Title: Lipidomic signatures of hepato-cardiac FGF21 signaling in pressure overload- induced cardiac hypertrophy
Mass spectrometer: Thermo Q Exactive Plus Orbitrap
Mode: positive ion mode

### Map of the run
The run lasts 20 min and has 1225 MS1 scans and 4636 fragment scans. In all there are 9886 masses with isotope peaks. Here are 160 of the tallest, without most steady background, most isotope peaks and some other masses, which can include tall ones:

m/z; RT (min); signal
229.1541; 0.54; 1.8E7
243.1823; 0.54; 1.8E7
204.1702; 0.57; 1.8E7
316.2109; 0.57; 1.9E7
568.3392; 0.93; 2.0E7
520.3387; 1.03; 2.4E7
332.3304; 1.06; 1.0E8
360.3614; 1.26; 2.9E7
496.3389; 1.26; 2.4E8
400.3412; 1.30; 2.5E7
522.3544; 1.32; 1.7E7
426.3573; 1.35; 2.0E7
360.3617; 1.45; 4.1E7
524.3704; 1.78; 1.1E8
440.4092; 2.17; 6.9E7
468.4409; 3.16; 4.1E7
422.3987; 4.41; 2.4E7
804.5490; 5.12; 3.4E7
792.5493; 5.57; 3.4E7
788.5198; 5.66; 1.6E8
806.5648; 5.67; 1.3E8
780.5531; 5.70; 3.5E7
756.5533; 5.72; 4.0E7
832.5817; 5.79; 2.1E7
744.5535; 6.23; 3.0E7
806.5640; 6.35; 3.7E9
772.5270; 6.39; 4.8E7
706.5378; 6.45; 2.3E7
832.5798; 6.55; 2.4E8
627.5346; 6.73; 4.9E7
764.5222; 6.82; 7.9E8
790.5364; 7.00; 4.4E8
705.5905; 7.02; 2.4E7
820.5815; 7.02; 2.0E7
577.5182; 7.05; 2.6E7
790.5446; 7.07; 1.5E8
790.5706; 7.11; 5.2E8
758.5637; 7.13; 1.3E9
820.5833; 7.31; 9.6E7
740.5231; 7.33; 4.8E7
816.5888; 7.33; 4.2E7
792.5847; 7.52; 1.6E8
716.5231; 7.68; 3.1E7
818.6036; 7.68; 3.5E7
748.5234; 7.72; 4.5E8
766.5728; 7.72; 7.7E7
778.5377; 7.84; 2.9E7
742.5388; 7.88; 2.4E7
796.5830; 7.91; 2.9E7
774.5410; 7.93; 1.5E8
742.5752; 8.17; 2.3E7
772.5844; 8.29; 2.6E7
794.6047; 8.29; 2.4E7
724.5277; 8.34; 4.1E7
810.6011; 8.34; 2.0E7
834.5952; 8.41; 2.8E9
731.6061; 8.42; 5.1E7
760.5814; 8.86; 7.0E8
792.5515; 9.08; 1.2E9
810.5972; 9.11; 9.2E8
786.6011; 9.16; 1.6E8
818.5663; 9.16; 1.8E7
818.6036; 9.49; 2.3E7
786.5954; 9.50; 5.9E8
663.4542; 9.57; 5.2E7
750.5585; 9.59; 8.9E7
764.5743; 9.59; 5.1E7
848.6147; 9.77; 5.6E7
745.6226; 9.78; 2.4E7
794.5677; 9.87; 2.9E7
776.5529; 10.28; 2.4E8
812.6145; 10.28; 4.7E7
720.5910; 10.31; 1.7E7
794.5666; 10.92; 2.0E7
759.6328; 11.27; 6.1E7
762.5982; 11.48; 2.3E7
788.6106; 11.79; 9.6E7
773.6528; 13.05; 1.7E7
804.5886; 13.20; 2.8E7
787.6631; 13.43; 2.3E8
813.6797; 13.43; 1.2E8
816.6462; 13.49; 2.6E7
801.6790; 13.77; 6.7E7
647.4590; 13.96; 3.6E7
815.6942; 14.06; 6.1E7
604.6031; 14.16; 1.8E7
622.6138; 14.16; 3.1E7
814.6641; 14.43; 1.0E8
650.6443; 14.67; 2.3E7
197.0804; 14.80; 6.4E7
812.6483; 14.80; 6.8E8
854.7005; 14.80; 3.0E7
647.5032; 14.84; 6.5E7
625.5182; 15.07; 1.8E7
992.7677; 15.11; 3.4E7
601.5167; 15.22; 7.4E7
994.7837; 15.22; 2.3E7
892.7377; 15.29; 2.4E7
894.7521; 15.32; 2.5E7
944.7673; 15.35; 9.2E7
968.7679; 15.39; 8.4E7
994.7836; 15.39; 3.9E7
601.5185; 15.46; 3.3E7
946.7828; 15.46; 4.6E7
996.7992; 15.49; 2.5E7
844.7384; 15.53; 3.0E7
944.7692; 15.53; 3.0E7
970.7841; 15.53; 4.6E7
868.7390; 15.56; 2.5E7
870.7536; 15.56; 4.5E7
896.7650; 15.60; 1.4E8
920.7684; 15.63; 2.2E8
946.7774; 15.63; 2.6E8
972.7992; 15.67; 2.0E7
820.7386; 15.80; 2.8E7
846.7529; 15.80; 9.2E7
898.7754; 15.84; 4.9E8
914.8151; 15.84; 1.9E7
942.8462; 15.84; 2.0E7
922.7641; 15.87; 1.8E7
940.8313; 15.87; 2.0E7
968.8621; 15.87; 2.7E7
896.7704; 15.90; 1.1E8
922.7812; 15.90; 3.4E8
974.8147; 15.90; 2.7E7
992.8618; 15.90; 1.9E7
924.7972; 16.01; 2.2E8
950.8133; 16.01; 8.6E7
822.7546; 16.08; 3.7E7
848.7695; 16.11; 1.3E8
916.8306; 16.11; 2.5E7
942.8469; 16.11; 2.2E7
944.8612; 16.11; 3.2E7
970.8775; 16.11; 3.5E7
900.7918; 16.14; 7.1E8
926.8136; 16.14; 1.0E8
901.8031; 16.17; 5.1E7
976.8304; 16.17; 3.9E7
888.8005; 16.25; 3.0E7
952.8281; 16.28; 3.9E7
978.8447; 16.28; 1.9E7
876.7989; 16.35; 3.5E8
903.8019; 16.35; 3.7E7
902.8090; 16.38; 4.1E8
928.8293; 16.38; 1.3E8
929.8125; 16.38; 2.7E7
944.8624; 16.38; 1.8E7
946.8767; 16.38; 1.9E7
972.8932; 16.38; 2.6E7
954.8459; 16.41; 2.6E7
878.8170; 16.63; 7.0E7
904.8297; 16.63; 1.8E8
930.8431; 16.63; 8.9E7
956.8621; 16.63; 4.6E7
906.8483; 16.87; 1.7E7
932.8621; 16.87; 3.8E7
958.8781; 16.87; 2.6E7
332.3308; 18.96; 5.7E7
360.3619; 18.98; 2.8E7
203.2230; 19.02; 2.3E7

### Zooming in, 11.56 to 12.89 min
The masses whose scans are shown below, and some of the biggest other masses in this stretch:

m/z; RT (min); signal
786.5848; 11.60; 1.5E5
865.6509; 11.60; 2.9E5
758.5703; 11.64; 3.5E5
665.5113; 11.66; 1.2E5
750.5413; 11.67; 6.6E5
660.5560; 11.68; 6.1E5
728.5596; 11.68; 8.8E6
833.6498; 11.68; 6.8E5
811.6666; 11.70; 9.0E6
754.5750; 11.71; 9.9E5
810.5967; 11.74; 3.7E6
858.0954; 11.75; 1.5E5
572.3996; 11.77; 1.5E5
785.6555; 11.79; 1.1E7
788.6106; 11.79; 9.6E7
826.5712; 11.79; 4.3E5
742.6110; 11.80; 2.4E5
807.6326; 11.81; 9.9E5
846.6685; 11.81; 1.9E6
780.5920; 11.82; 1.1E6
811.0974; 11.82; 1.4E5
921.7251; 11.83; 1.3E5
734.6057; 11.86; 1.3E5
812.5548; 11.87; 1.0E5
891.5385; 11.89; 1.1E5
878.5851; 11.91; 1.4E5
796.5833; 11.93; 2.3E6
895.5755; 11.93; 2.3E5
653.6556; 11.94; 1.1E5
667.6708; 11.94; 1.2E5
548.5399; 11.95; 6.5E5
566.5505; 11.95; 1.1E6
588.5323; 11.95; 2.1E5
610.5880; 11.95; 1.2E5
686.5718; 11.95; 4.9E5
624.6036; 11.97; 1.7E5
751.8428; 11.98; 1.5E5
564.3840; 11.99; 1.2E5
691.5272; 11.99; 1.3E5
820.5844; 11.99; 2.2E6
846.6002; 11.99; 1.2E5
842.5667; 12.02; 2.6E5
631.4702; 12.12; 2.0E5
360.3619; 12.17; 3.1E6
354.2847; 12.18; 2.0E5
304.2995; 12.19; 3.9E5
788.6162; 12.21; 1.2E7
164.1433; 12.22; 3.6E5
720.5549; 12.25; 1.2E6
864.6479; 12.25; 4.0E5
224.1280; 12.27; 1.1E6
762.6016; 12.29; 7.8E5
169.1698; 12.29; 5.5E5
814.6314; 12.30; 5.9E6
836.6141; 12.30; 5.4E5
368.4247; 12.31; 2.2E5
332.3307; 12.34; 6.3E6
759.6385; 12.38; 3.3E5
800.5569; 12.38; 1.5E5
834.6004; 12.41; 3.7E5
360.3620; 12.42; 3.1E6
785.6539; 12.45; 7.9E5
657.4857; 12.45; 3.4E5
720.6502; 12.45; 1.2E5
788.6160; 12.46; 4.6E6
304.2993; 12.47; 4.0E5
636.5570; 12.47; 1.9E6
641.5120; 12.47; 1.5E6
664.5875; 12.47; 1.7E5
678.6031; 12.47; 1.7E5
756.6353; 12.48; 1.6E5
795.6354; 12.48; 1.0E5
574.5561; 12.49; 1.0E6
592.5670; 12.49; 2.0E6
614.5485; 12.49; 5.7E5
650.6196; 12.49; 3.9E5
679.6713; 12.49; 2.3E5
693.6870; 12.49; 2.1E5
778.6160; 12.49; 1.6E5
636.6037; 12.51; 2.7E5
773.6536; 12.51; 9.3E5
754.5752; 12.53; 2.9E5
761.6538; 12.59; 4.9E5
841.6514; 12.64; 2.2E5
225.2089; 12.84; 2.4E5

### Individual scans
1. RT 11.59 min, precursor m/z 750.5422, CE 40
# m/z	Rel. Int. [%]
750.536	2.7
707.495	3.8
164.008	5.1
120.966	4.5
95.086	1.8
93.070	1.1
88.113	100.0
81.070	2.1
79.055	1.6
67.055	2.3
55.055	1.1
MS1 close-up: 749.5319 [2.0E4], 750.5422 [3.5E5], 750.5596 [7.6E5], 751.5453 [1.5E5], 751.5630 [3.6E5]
Likely the lipid PE O-36:3 (C41H78NO7P, [M+Na]+). The spectrum may be mixed.
Annotated peaks:
- 88.113: C5H14N+
- 164.008: C2H8NNaO4P+
- 750.536: C41H78NNaO7P+ precursor

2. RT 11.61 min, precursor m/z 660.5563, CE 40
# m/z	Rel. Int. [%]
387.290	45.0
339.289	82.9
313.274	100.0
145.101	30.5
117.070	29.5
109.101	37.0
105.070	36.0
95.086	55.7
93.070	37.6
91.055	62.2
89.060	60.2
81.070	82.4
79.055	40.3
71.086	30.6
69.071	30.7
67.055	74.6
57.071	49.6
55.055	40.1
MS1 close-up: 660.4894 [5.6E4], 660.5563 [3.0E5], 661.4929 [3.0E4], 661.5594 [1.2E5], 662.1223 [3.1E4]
Ion formula C41H74NO5+; adduct and structure open. Class: Glycerolipids.
Annotated peaks:
- 55.055: C4H7+
- 57.071: C4H9+
- 67.055: C5H7+
- 69.071: C5H9+
- 71.086: C5H11+
- 79.055: C6H7+
- 81.070: C6H9+
- 91.055: C7H7+
- 93.070: C7H9+
- 95.086: C7H11+
- 105.070: C8H9+
- 109.101: C8H13+
- 117.070: C9H9+
- 145.101: C11H13+
- 313.274: C19H37O3+
- 339.289: C21H39O3+
- 387.290: C25H39O3+

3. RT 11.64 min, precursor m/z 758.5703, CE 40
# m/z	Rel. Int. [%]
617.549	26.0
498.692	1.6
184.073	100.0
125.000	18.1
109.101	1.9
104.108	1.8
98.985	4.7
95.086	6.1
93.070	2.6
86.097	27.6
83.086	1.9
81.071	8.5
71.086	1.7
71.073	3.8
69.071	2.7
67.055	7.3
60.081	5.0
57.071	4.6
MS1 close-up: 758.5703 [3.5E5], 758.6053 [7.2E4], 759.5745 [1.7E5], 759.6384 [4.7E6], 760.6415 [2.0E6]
Ion formula C42H81NO8P+; adduct and structure open.
Annotated peaks:
- 57.071: C4H9+
- 60.081: C3H10N+
- 67.055: C5H7+
- 81.071: C6H9+
- 86.097: C5H12N+
- 95.086: C7H11+
- 98.985: H4O4P+
- 125.000: C2H6O4P+
- 184.073: C5H15NO4P+
- 617.549: C40H73O4+

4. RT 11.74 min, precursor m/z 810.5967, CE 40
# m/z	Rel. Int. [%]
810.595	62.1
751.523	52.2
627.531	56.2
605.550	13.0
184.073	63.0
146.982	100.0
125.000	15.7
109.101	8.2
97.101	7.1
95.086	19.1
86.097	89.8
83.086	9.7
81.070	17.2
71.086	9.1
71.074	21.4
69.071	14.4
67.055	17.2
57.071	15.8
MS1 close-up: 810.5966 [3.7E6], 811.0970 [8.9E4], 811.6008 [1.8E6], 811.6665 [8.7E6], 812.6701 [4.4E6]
[M+Na]+ of PC 36:1, C44H86NO8P. This ion alone may not settle the call.
Annotated peaks:
- 57.071: C4H9+
- 67.055: C5H7+
- 69.071: C5H9+
- 71.086: C5H11+
- 81.070: C6H9+
- 83.086: C6H11+
- 86.097: C5H12N+
- 95.086: C7H11+
- 97.101: C7H13+
- 109.101: C8H13+
- 146.982: C2H5NaO4P+
- 751.523: C41H77NaO8P+ loss of C3H9N
- 810.595: C44H86NNaO8P+ precursor

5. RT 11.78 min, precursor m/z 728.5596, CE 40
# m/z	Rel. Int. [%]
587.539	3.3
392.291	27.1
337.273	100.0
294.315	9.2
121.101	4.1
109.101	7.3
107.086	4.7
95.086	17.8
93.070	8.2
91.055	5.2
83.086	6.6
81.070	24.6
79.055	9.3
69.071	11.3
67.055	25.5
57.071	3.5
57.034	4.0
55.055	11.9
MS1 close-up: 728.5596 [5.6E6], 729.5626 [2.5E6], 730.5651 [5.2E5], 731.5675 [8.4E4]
Appears at about the same time as scan 1, and together they fit one molecule, C41H78NO7P, as [M+Na]+ there and [M+H]+ here. The ion is then C41H79NO7P+.
Annotated peaks:
- 55.055: C4H7+
- 57.034: C3H5O+
- 67.055: C5H7+
- 69.071: C5H9+
- 79.055: C6H7+
- 81.070: C6H9+
- 83.086: C6H11+
- 91.055: C7H7+
- 93.070: C7H9+
- 95.086: C7H11+
- 107.086: C8H11+
- 109.101: C8H13+
- 121.101: C9H13+
- 294.315: C20H40N+
- 337.273: C21H37O3+
- 392.291: C24H40O4+•

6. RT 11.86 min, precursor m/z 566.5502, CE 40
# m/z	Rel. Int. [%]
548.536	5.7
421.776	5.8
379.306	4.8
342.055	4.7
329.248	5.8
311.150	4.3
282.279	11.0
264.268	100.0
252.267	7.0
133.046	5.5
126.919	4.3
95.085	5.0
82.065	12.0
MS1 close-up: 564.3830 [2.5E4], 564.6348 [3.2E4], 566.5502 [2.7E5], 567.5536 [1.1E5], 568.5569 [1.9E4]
Fragments are those of a ceramide. Mass fits Cer 18:1;O2/18:0, C36H71NO3, as [M+H]+. Double-bond positions are not determined.
Annotated peaks:
- 82.065: C5H8N+
- 95.085: C7H11+
- 264.268: C18H34N+
- 282.279: C18H36NO+

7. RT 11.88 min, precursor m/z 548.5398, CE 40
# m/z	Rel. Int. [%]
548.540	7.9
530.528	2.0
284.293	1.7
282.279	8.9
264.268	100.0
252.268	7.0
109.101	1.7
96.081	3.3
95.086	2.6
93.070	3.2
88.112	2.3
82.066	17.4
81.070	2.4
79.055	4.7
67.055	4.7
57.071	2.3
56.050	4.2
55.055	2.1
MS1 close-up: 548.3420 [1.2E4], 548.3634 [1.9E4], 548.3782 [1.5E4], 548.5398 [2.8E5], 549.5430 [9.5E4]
Appears at about the same time as scan 6, and the two masses fit one molecule, C36H71NO3, as [M+H]+ there and [M+H-H2O]+ here. Lipid: Cer 18:1;O2/18:0 (C36H71NO3, [M+H-H2O]+).
Annotated peaks:
- 56.050: C3H6N+
- 67.055: C5H7+
- 79.055: C6H7+
- 82.066: C5H8N+
- 252.268: C17H34N+
- 264.268: C18H34N+
- 282.279: C18H36NO+
- 548.540: C36H70NO2+ precursor

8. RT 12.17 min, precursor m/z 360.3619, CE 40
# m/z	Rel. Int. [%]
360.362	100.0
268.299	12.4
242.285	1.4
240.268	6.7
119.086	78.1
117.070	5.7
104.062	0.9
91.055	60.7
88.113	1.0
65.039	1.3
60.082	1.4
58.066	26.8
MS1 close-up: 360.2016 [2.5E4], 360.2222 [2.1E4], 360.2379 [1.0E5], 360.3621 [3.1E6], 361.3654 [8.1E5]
Ion formula C25H46N+; adduct and structure open.
Annotated peaks:
- 58.066: C3H8N+
- 91.055: C7H7+
- 117.070: C9H9+
- 119.086: C9H11+
- 240.268: C16H34N+
- 268.299: C18H38N+ loss of C7H8
- 360.362: C25H46N+ precursor

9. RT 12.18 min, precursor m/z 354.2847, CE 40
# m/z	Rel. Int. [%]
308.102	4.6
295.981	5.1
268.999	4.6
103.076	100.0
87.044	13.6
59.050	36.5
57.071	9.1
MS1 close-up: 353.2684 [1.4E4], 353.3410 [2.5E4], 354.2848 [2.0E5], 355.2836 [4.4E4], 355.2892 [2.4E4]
Likely formula C17H36O6 ([M+NH4]+, ion C17H40NO6+). Class: Organooxygen compounds.
Annotated peaks:
- 57.071: C4H9+
- 59.050: C3H7O+
- 87.044: C4H7O2+
- 103.076: C5H11O2+
Ranked candidates for C17H36O6 [M+NH4]+:
- CCCCOCCOCCOCOCCOCCOCCCC: 0.24
- not listed: 0.76

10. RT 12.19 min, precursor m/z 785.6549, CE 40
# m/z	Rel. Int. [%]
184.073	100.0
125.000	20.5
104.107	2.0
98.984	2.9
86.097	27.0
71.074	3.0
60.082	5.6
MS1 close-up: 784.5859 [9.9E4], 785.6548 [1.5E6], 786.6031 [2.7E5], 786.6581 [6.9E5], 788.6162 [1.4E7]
Lipid: SM 40:2;O2 (C45H89N2O6P, [M+H]+).
Annotated peaks:
- 60.082: C3H10N+
- 86.097: C5H12N+
- 125.000: C2H6O4P+
- 184.073: C5H15NO4P+

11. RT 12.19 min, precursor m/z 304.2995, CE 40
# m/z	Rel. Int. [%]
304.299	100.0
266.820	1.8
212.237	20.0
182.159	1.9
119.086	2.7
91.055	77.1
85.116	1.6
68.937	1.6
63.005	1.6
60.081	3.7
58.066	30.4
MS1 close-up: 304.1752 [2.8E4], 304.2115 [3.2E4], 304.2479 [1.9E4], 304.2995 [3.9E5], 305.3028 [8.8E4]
[M]+ of C21H38N: Benzododecinium, CCCCCCCCCCCC[N+](C)(C)Cc1ccccc1, or an isomer much like it.
Annotated peaks:
- 58.066: C3H8N+
- 60.081: C3H10N+
- 91.055: C7H7+
- 212.237: C14H30N+ loss of C7H8
- 304.299: C21H38N+ precursor

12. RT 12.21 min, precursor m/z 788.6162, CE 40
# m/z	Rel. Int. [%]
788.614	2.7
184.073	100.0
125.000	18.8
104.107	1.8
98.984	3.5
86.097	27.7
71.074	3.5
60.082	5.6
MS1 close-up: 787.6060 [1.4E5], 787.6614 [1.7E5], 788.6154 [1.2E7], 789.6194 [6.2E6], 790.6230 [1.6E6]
PC 36:1, C44H86NO8P, [M+H]+; phosphatidylcholine by its class-specific fragments.
Annotated peaks:
- 60.082: C3H10N+
- 86.097: C5H12N+
- 125.000: C2H6O4P+
- 184.073: C5H15NO4P+
- 788.614: C44H87NO8P+ precursor

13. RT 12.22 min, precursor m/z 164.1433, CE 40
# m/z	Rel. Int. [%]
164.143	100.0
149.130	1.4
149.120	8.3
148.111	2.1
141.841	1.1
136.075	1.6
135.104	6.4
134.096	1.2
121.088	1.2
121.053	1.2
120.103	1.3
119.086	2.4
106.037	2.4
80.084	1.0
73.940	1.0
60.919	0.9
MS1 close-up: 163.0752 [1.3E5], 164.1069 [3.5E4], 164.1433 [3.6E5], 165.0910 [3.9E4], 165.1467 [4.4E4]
Best ion formula, uncertain: C11H18N+. This ion alone may not settle the call.
Annotated peaks:
- 119.086: C9H11+ loss of C2H7N
- 121.088: C8H11N+•
- 135.104: C9H13N+•
- 149.120: C10H15N+•
- 164.143: C11H18N+ precursor

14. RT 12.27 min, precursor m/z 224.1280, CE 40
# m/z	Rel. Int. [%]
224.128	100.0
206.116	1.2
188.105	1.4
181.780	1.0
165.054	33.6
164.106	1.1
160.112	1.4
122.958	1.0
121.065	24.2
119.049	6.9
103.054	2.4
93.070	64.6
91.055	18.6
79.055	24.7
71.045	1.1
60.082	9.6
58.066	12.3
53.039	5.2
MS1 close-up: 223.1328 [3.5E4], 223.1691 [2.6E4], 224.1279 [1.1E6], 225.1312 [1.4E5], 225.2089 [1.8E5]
Ion formula C12H18NO3+; adduct and structure open.
Annotated peaks:
- 53.039: C4H5+
- 58.066: C3H8N+
- 60.082: C3H10N+
- 79.055: C6H7+
- 91.055: C7H7+
- 93.070: C7H9+
- 119.049: C8H7O+
- 121.065: C8H9O+
- 165.054: C9H9O3+ loss of C3H9N
- 224.128: C12H18NO3+ precursor
Ranked candidates for C12H18NO3 [M]+:
- tyrosine betaine, C[N+](C)(C)C(Cc1ccc(O)cc1)C(=O)O: 0.10
- C[N+](C)(C)CC(OC(=O)O)c1ccccc1 (in silico): 0.05
- not listed: 0.85

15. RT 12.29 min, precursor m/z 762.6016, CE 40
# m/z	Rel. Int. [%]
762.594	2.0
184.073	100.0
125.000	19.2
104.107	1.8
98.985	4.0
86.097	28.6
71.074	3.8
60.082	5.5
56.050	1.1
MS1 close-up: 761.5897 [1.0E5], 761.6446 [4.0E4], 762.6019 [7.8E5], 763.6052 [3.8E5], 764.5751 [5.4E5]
Lipid: PC 34:0 (C42H84NO8P, [M+H]+).
Annotated peaks:
- 60.082: C3H10N+
- 86.097: C5H12N+
- 125.000: C2H6O4P+
- 184.073: C5H15NO4P+

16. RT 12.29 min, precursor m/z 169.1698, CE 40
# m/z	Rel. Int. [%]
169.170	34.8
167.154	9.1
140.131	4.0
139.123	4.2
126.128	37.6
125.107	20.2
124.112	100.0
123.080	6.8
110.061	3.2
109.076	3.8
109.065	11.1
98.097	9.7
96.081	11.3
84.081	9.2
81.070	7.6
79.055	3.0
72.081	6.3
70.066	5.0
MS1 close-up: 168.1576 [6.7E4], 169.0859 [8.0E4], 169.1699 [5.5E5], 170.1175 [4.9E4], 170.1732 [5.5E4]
Likely formula C10H20N2 ([M+H]+, ion C10H21N2+).
Annotated peaks:
- 70.066: C4H8N+ loss of C6H13N
- 72.081: C4H10N+ loss of C6H11N
- 81.070: C6H9+ loss of C4H12N2
- 84.081: C5H10N+ loss of C5H11N
- 96.081: C6H10N+ loss of C4H11N
- 98.097: C6H12N+ loss of C4H9N
- 124.112: C8H14N+ loss of C2H7N
- 125.107: C7H13N2+ loss of C3H8
- 126.128: C8H16N+ loss of C2H5N
- 139.123: C8H15N2+ loss of C2H6
- 169.170: C10H21N2+ precursor

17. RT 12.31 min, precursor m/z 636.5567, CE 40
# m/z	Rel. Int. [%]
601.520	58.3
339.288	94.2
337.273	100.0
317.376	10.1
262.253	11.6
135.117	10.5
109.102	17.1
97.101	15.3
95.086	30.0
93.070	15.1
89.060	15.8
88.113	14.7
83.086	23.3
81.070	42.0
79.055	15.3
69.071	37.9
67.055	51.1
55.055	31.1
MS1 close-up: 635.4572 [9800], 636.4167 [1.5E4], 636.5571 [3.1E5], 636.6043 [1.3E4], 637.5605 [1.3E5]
Ion formula C39H74NO5+; adduct and structure open.
Annotated peaks:
- 55.055: C4H7+
- 67.055: C5H7+
- 69.071: C5H9+
- 79.055: C6H7+
- 81.070: C6H9+
- 83.086: C6H11+
- 93.070: C7H9+
- 95.086: C7H11+
- 97.101: C7H13+
- 109.102: C8H13+
- 135.117: C10H15+
- 262.253: C18H32N+
- 337.273: C21H37O3+
- 339.288: C21H39O3+
- 601.520: C39H69O4+ loss of H2O + NH3

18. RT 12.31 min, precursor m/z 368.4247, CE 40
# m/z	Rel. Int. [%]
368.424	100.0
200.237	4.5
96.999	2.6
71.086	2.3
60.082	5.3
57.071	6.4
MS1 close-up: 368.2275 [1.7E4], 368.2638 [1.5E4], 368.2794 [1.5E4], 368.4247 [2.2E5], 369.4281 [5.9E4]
Ion formula C25H54N+; adduct and structure open.
Annotated peaks:
- 57.071: C4H9+
- 60.082: C3H10N+
- 71.086: C5H11+
- 200.237: C13H30N+
- 368.424: C25H54N+ precursor

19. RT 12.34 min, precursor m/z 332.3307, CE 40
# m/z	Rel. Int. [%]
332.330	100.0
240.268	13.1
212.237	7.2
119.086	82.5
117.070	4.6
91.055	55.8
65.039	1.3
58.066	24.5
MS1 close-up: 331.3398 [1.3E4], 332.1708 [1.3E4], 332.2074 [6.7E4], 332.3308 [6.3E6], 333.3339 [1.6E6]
Best ion formula, uncertain: C23H42N+.
Annotated peaks:
- 58.066: C3H8N+
- 91.055: C7H7+
- 117.070: C9H9+
- 119.086: C9H11+
- 212.237: C14H30N+
- 240.268: C16H34N+ loss of C7H8
- 332.330: C23H42N+ precursor
Ranked candidates for C23H42N [M]+:
- dodecyl-[(4-ethylphenyl)methyl]-dimethylazanium, CCCCCCCCCCCC[N+](C)(C)Cc1ccc(CC)cc1: 0.27
- Benzyl-dimethyl-tetradecylammonium, CCCCCCCCCCCCCC[N+](C)(C)Cc1ccccc1: 0.08
- dodecyl-dimethyl-(1-phenylpropan-2-yl)azanium, CCCCCCCCCCCC[N+](C)(C)C(C)Cc1ccccc1: 0.06
- not listed: 0.59

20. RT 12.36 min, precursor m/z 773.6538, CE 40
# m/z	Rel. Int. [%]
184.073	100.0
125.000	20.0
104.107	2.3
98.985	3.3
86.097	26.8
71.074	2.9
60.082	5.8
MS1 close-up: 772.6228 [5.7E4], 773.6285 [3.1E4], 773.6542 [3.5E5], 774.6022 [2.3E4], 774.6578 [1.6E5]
Fragments are those of a sphingomyelin. Mass fits SM 39:1;O2, C44H89N2O6P, as [M+H]+.
Annotated peaks:
- 60.082: C3H10N+
- 86.097: C5H12N+
- 125.000: C2H6O4P+
- 184.073: C5H15NO4P+

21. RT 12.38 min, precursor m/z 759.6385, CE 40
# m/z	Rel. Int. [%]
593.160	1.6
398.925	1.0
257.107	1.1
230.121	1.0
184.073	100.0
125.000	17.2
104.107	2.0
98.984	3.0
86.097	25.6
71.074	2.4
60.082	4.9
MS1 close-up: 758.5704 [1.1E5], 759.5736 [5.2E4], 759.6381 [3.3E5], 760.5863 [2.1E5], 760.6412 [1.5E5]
Fragments are those of a sphingomyelin. Mass fits SM 38:1;O2, C43H87N2O6P, as [M+H]+.
Annotated peaks:
- 60.082: C3H10N+
- 86.097: C5H12N+
- 125.000: C2H6O4P+
- 184.073: C5H15NO4P+

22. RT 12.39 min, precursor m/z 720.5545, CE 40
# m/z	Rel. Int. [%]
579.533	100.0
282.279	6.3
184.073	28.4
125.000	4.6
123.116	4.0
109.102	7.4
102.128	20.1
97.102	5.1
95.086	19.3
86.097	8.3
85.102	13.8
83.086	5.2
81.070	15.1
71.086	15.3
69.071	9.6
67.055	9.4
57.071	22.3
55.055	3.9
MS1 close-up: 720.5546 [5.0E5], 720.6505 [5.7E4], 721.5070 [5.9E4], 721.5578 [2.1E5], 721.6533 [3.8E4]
Ion formula C39H79NO8P+; adduct and structure open. Class: Glycerophospholipids.
Annotated peaks:
- 57.071: C4H9+
- 67.055: C5H7+
- 69.071: C5H9+
- 71.086: C5H11+
- 81.070: C6H9+
- 83.086: C6H11+
- 85.102: C6H13+
- 86.097: C5H12N+
- 95.086: C7H11+
- 97.102: C7H13+
- 102.128: C6H16N+
- 109.102: C8H13+
- 123.116: C9H15+
- 125.000: C2H6O4P+
- 184.073: C5H15NO4P+
- 282.279: C18H36NO+
- 579.533: C37H71O4+

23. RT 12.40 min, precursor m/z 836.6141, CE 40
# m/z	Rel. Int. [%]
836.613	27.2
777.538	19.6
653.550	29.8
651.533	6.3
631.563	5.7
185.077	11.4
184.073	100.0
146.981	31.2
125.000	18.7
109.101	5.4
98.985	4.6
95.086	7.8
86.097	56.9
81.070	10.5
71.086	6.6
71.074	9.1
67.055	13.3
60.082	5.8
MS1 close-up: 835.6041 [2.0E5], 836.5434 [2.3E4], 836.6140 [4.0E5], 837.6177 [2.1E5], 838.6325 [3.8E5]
Ion formula C46H88NNaO8P+; adduct and structure open. This ion alone may not settle the call.
Annotated peaks:
- 60.082: C3H10N+
- 67.055: C5H7+
- 71.086: C5H11+
- 81.070: C6H9+
- 86.097: C5H12N+
- 95.086: C7H11+
- 109.101: C8H13+
- 146.981: C2H5NaO4P+
- 836.613: C46H88NNaO8P+ precursor

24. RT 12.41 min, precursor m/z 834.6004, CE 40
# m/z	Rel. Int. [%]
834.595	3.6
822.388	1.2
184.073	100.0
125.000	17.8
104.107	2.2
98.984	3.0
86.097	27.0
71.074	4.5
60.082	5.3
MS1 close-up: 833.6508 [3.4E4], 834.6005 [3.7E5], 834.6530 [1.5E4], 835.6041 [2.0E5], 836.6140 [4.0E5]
Level 3: PC 40:6 | C48H84NO8P | [M+H]+. Sum composition; the individual chains are not resolved.
Annotated peaks:
- 60.082: C3H10N+
- 86.097: C5H12N+
- 125.000: C2H6O4P+
- 184.073: C5H15NO4P+
- 834.595: C48H85NO8P+ precursor

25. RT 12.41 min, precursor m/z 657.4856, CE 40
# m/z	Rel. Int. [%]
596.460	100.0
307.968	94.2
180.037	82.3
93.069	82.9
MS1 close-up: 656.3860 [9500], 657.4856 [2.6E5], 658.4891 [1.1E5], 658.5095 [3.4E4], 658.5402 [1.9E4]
Elutes with scan 17, and the two masses fit one molecule, C39H70O5, as [M+NH4]+ there and [M+K]+ here. That would make the ion C39H70KO5+.
Annotated peaks:
- 93.069: C7H9+
- 596.460: C37H65KO3+•

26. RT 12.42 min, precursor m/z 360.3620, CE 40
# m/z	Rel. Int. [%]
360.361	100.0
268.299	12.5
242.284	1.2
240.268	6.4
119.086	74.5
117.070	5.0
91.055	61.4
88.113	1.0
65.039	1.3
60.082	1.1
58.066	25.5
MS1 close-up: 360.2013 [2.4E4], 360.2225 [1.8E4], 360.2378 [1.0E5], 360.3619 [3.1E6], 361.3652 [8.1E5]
Likely formula C25H46N ([M]+, ion C25H46N+).
Annotated peaks:
- 58.066: C3H8N+
- 91.055: C7H7+
- 117.070: C9H9+
- 119.086: C9H11+
- 268.299: C18H38N+ loss of C7H8
- 360.361: C25H46N+ precursor
Ranked candidates for C25H46N [M]+:
- (4-ethylphenyl)methyl-dimethyl-tetradecylazanium, CCCCCCCCCCCCCC[N+](C)(C)Cc1ccc(CC)cc1: 0.49
- Cetalkonium, CCCCCCCCCCCCCCCC[N+](C)(C)Cc1ccccc1: 0.13
- not listed: 0.38

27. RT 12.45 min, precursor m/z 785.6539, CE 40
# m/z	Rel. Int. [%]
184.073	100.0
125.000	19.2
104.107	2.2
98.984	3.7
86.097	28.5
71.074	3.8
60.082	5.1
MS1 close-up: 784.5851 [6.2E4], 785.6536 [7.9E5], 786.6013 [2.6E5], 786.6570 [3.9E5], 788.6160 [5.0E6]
[M+H]+ of SM 40:2;O2, C45H89N2O6P (rule-based lipid annotation). Sum composition; the individual chains are not resolved.
Annotated peaks:
- 60.082: C3H10N+
- 86.097: C5H12N+
- 125.000: C2H6O4P+
- 184.073: C5H15NO4P+

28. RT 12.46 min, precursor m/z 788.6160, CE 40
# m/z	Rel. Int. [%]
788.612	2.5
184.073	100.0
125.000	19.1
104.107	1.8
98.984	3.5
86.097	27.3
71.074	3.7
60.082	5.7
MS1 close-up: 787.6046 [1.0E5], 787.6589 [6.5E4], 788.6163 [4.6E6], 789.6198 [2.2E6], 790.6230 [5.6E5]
Level 3: PC 36:1 | C44H86NO8P | [M+H]+.
Annotated peaks:
- 60.082: C3H10N+
- 86.097: C5H12N+
- 125.000: C2H6O4P+
- 184.073: C5H15NO4P+
- 788.612: C44H87NO8P+ precursor

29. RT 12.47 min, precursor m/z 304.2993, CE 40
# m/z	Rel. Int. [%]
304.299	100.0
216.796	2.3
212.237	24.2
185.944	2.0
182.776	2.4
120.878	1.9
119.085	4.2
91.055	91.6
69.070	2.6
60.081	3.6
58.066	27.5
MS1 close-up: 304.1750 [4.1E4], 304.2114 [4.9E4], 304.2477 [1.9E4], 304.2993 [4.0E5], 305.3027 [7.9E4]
[M]+ of C21H38N: Benzododecinium, CCCCCCCCCCCC[N+](C)(C)Cc1ccccc1, or an isomer much like it. Class: Benzene and substituted derivatives.
Annotated peaks:
- 58.066: C3H8N+
- 91.055: C7H7+
- 119.085: C9H11+
- 212.237: C14H30N+ loss of C7H8
- 304.299: C21H38N+ precursor

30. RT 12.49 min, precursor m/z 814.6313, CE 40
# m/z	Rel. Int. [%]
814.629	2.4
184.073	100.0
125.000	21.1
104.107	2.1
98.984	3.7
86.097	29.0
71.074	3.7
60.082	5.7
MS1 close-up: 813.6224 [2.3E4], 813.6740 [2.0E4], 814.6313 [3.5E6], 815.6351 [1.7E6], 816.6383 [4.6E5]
phosphatidylcholine; PC 38:2; C46H88NO8P; [M+H]+. Only the total of carbons and double bonds is known.
Annotated peaks:
- 60.082: C3H10N+
- 86.097: C5H12N+
- 125.000: C2H6O4P+
- 184.073: C5H15NO4P+
- 814.629: C46H89NO8P+ precursor

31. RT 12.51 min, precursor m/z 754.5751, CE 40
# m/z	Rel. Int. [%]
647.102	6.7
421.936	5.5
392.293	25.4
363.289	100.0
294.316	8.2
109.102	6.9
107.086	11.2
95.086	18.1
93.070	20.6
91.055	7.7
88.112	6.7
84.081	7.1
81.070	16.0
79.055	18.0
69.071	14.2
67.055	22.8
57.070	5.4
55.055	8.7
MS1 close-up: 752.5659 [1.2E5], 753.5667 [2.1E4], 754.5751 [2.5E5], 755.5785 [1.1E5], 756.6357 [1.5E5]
Ion formula C43H81NO7P+; adduct and structure open. Class: Glycerophospholipids.
Annotated peaks:
- 55.055: C4H7+
- 57.070: C4H9+
- 67.055: C5H7+
- 69.071: C5H9+
- 79.055: C6H7+
- 81.070: C6H9+
- 84.081: C5H10N+
- 88.112: C5H14N+
- 91.055: C7H7+
- 93.070: C7H9+
- 95.086: C7H11+
- 107.086: C8H11+
- 109.102: C8H13+
- 294.316: C20H40N+
- 363.289: C23H39O3+
- 392.293: C20H43NO4P+

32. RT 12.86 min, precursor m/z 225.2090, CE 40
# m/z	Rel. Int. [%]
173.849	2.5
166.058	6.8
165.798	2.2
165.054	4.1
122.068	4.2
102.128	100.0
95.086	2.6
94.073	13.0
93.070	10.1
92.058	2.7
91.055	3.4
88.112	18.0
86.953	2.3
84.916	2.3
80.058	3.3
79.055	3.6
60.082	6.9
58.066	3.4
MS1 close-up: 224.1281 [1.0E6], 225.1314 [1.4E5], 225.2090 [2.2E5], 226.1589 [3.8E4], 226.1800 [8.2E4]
Fragments with one fitting formula: 102.128 C6H16N+, 88.112 C5H14N+, 60.082 C3H10N+. Formula: undetermined. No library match. The spectrum may be mixed.

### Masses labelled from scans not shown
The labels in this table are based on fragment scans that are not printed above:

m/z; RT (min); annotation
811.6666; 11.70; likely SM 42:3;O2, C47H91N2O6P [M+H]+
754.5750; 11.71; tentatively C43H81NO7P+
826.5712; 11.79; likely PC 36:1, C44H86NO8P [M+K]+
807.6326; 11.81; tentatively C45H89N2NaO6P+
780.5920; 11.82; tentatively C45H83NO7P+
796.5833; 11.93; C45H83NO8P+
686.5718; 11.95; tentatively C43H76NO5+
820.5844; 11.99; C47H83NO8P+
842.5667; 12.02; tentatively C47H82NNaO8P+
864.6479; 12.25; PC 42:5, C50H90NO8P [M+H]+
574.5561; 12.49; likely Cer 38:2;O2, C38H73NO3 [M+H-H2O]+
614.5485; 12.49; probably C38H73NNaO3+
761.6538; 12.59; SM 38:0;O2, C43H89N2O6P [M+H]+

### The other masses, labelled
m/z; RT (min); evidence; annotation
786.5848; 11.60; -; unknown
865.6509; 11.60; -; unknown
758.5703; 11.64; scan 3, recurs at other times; C42H81NO8P+ (perhaps background, or a peak's tail)
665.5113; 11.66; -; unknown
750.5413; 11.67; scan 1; likely PE O-36:3, C41H78NO7P [M+Na]+ (the spectrum may be mixed)
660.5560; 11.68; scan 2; C41H74NO5+
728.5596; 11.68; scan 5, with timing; probably [M+H]+ of the molecule that gives 750.5413 (likely PE O-36:3)
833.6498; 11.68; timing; probably [M+Na]+ of the molecule that gives 811.6666 (likely SM 42:3;O2)
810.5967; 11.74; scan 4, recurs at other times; likely PC 36:1, C44H86NO8P [M+Na]+ (perhaps background, or a peak's tail)
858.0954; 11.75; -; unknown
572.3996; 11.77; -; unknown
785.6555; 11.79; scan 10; SM 40:2;O2, C45H89N2O6P [M+H]+
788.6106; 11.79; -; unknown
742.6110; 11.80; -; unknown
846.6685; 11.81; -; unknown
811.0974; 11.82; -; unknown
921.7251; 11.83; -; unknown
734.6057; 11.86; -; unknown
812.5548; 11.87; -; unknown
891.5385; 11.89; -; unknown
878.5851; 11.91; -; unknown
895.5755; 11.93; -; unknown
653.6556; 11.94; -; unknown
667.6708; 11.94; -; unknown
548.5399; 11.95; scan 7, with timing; probably [M+H-H2O]+ of the molecule that gives 566.5505 (Cer 18:1;O2/18:0)
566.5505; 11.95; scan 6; Cer 18:1;O2/18:0, C36H71NO3 [M+H]+
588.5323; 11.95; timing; probably [M+Na]+ of the molecule that gives 566.5505 (Cer 18:1;O2/18:0)
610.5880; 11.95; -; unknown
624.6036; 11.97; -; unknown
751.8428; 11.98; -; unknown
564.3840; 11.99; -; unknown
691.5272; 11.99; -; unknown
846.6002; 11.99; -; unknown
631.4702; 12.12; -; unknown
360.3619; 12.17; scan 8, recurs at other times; C25H46N+ (perhaps background, or a peak's tail)
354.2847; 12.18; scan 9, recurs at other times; probably C17H36O6 [M+NH4]+ (perhaps background, or a peak's tail)
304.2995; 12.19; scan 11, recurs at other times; Benzododecinium or an isomer, C21H38N [M]+, usually a lab contaminant (perhaps background, or a peak's tail)
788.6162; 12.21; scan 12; PC 36:1, C44H86NO8P [M+H]+
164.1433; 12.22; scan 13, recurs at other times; tentatively C11H18N+ (perhaps background, or a peak's tail)
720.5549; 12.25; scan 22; C39H79NO8P+
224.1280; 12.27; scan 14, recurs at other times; C12H18NO3+ (perhaps background, or a peak's tail)
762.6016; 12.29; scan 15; PC 34:0, C42H84NO8P [M+H]+
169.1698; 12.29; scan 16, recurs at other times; probably C10H20N2 [M+H]+ (perhaps background, or a peak's tail)
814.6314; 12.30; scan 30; PC 38:2, C46H88NO8P [M+H]+
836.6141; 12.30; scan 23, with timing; probably [M+Na]+ of the molecule that gives 814.6314 (PC 38:2)
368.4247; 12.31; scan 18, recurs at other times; C25H54N+ (perhaps background, or a peak's tail)
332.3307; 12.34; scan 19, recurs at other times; tentatively C23H42N+ (perhaps background, or a peak's tail)
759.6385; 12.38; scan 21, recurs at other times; SM 38:1;O2, C43H87N2O6P [M+H]+ (perhaps background, or a peak's tail)
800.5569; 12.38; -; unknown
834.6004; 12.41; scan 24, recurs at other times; PC 40:6, C48H84NO8P [M+H]+ (perhaps background, or a peak's tail)
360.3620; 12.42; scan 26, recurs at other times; probably C25H46N [M]+ (perhaps background, or a peak's tail)
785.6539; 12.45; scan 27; SM 40:2;O2, C45H89N2O6P [M+H]+
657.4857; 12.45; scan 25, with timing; probably [M+K]+ of the molecule that gives 636.5570 (C39H70O5)
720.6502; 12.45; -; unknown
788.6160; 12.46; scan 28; PC 36:1, C44H86NO8P [M+H]+
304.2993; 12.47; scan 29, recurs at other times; Benzododecinium or an isomer, C21H38N [M]+, usually a lab contaminant (perhaps background, or a peak's tail)
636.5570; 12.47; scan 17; C39H74NO5+, which with 641.5120 and 657.4857 fits [M+NH4]+ of C39H70O5
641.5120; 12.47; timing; probably [M+Na]+ of the molecule that gives 636.5570 (C39H70O5)
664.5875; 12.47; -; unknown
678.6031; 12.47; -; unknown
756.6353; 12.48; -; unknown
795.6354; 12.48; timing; probably [M+Na]+ of the molecule that gives 773.6536 (SM 39:1;O2)
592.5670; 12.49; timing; probably [M+H]+ of the molecule that gives 574.5561 (likely Cer 38:2;O2)
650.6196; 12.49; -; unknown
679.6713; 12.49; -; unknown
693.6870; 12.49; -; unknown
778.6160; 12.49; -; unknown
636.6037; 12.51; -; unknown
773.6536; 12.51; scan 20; SM 39:1;O2, C44H89N2O6P [M+H]+
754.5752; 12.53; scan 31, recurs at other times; C43H81NO7P+ (perhaps background, or a peak's tail)
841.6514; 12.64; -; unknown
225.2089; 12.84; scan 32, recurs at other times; unknown (perhaps background, or a peak's tail)

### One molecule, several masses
- At 11.67 min, 2 masses probably come from one molecule, likely PE O-36:3 (C41H78NO7P): 750.5413 [M+Na]+ and 728.5596 [M+H]+.
- At 11.70 min, 2 masses probably come from one molecule, likely SM 42:3;O2 (C47H91N2O6P): 811.6666 [M+H]+ and 833.6498 [M+Na]+.
- At 11.95 min, 3 masses probably come from one molecule, Cer 18:1;O2/18:0 (C36H71NO3): 566.5505 [M+H]+, 588.5323 [M+Na]+ and 548.5399 [M+H-H2O]+.
- At 12.30 min, 2 masses probably come from one molecule, PC 38:2 (C46H88NO8P): 814.6314 [M+H]+ and 836.6141 [M+Na]+.
- At 12.47 min, 3 masses probably come from one molecule, C39H70O5: 636.5570 [M+NH4]+, 641.5120 [M+Na]+ and 657.4857 [M+K]+.
- At 12.49 min, 2 masses probably come from one molecule, likely Cer 38:2;O2 (C38H73NO3): 574.5561 [M+H-H2O]+ and 592.5670 [M+H]+.
- At 12.51 min, 2 masses probably come from one molecule, SM 39:1;O2 (C44H89N2O6P): 773.6536 [M+H]+ and 795.6354 [M+Na]+.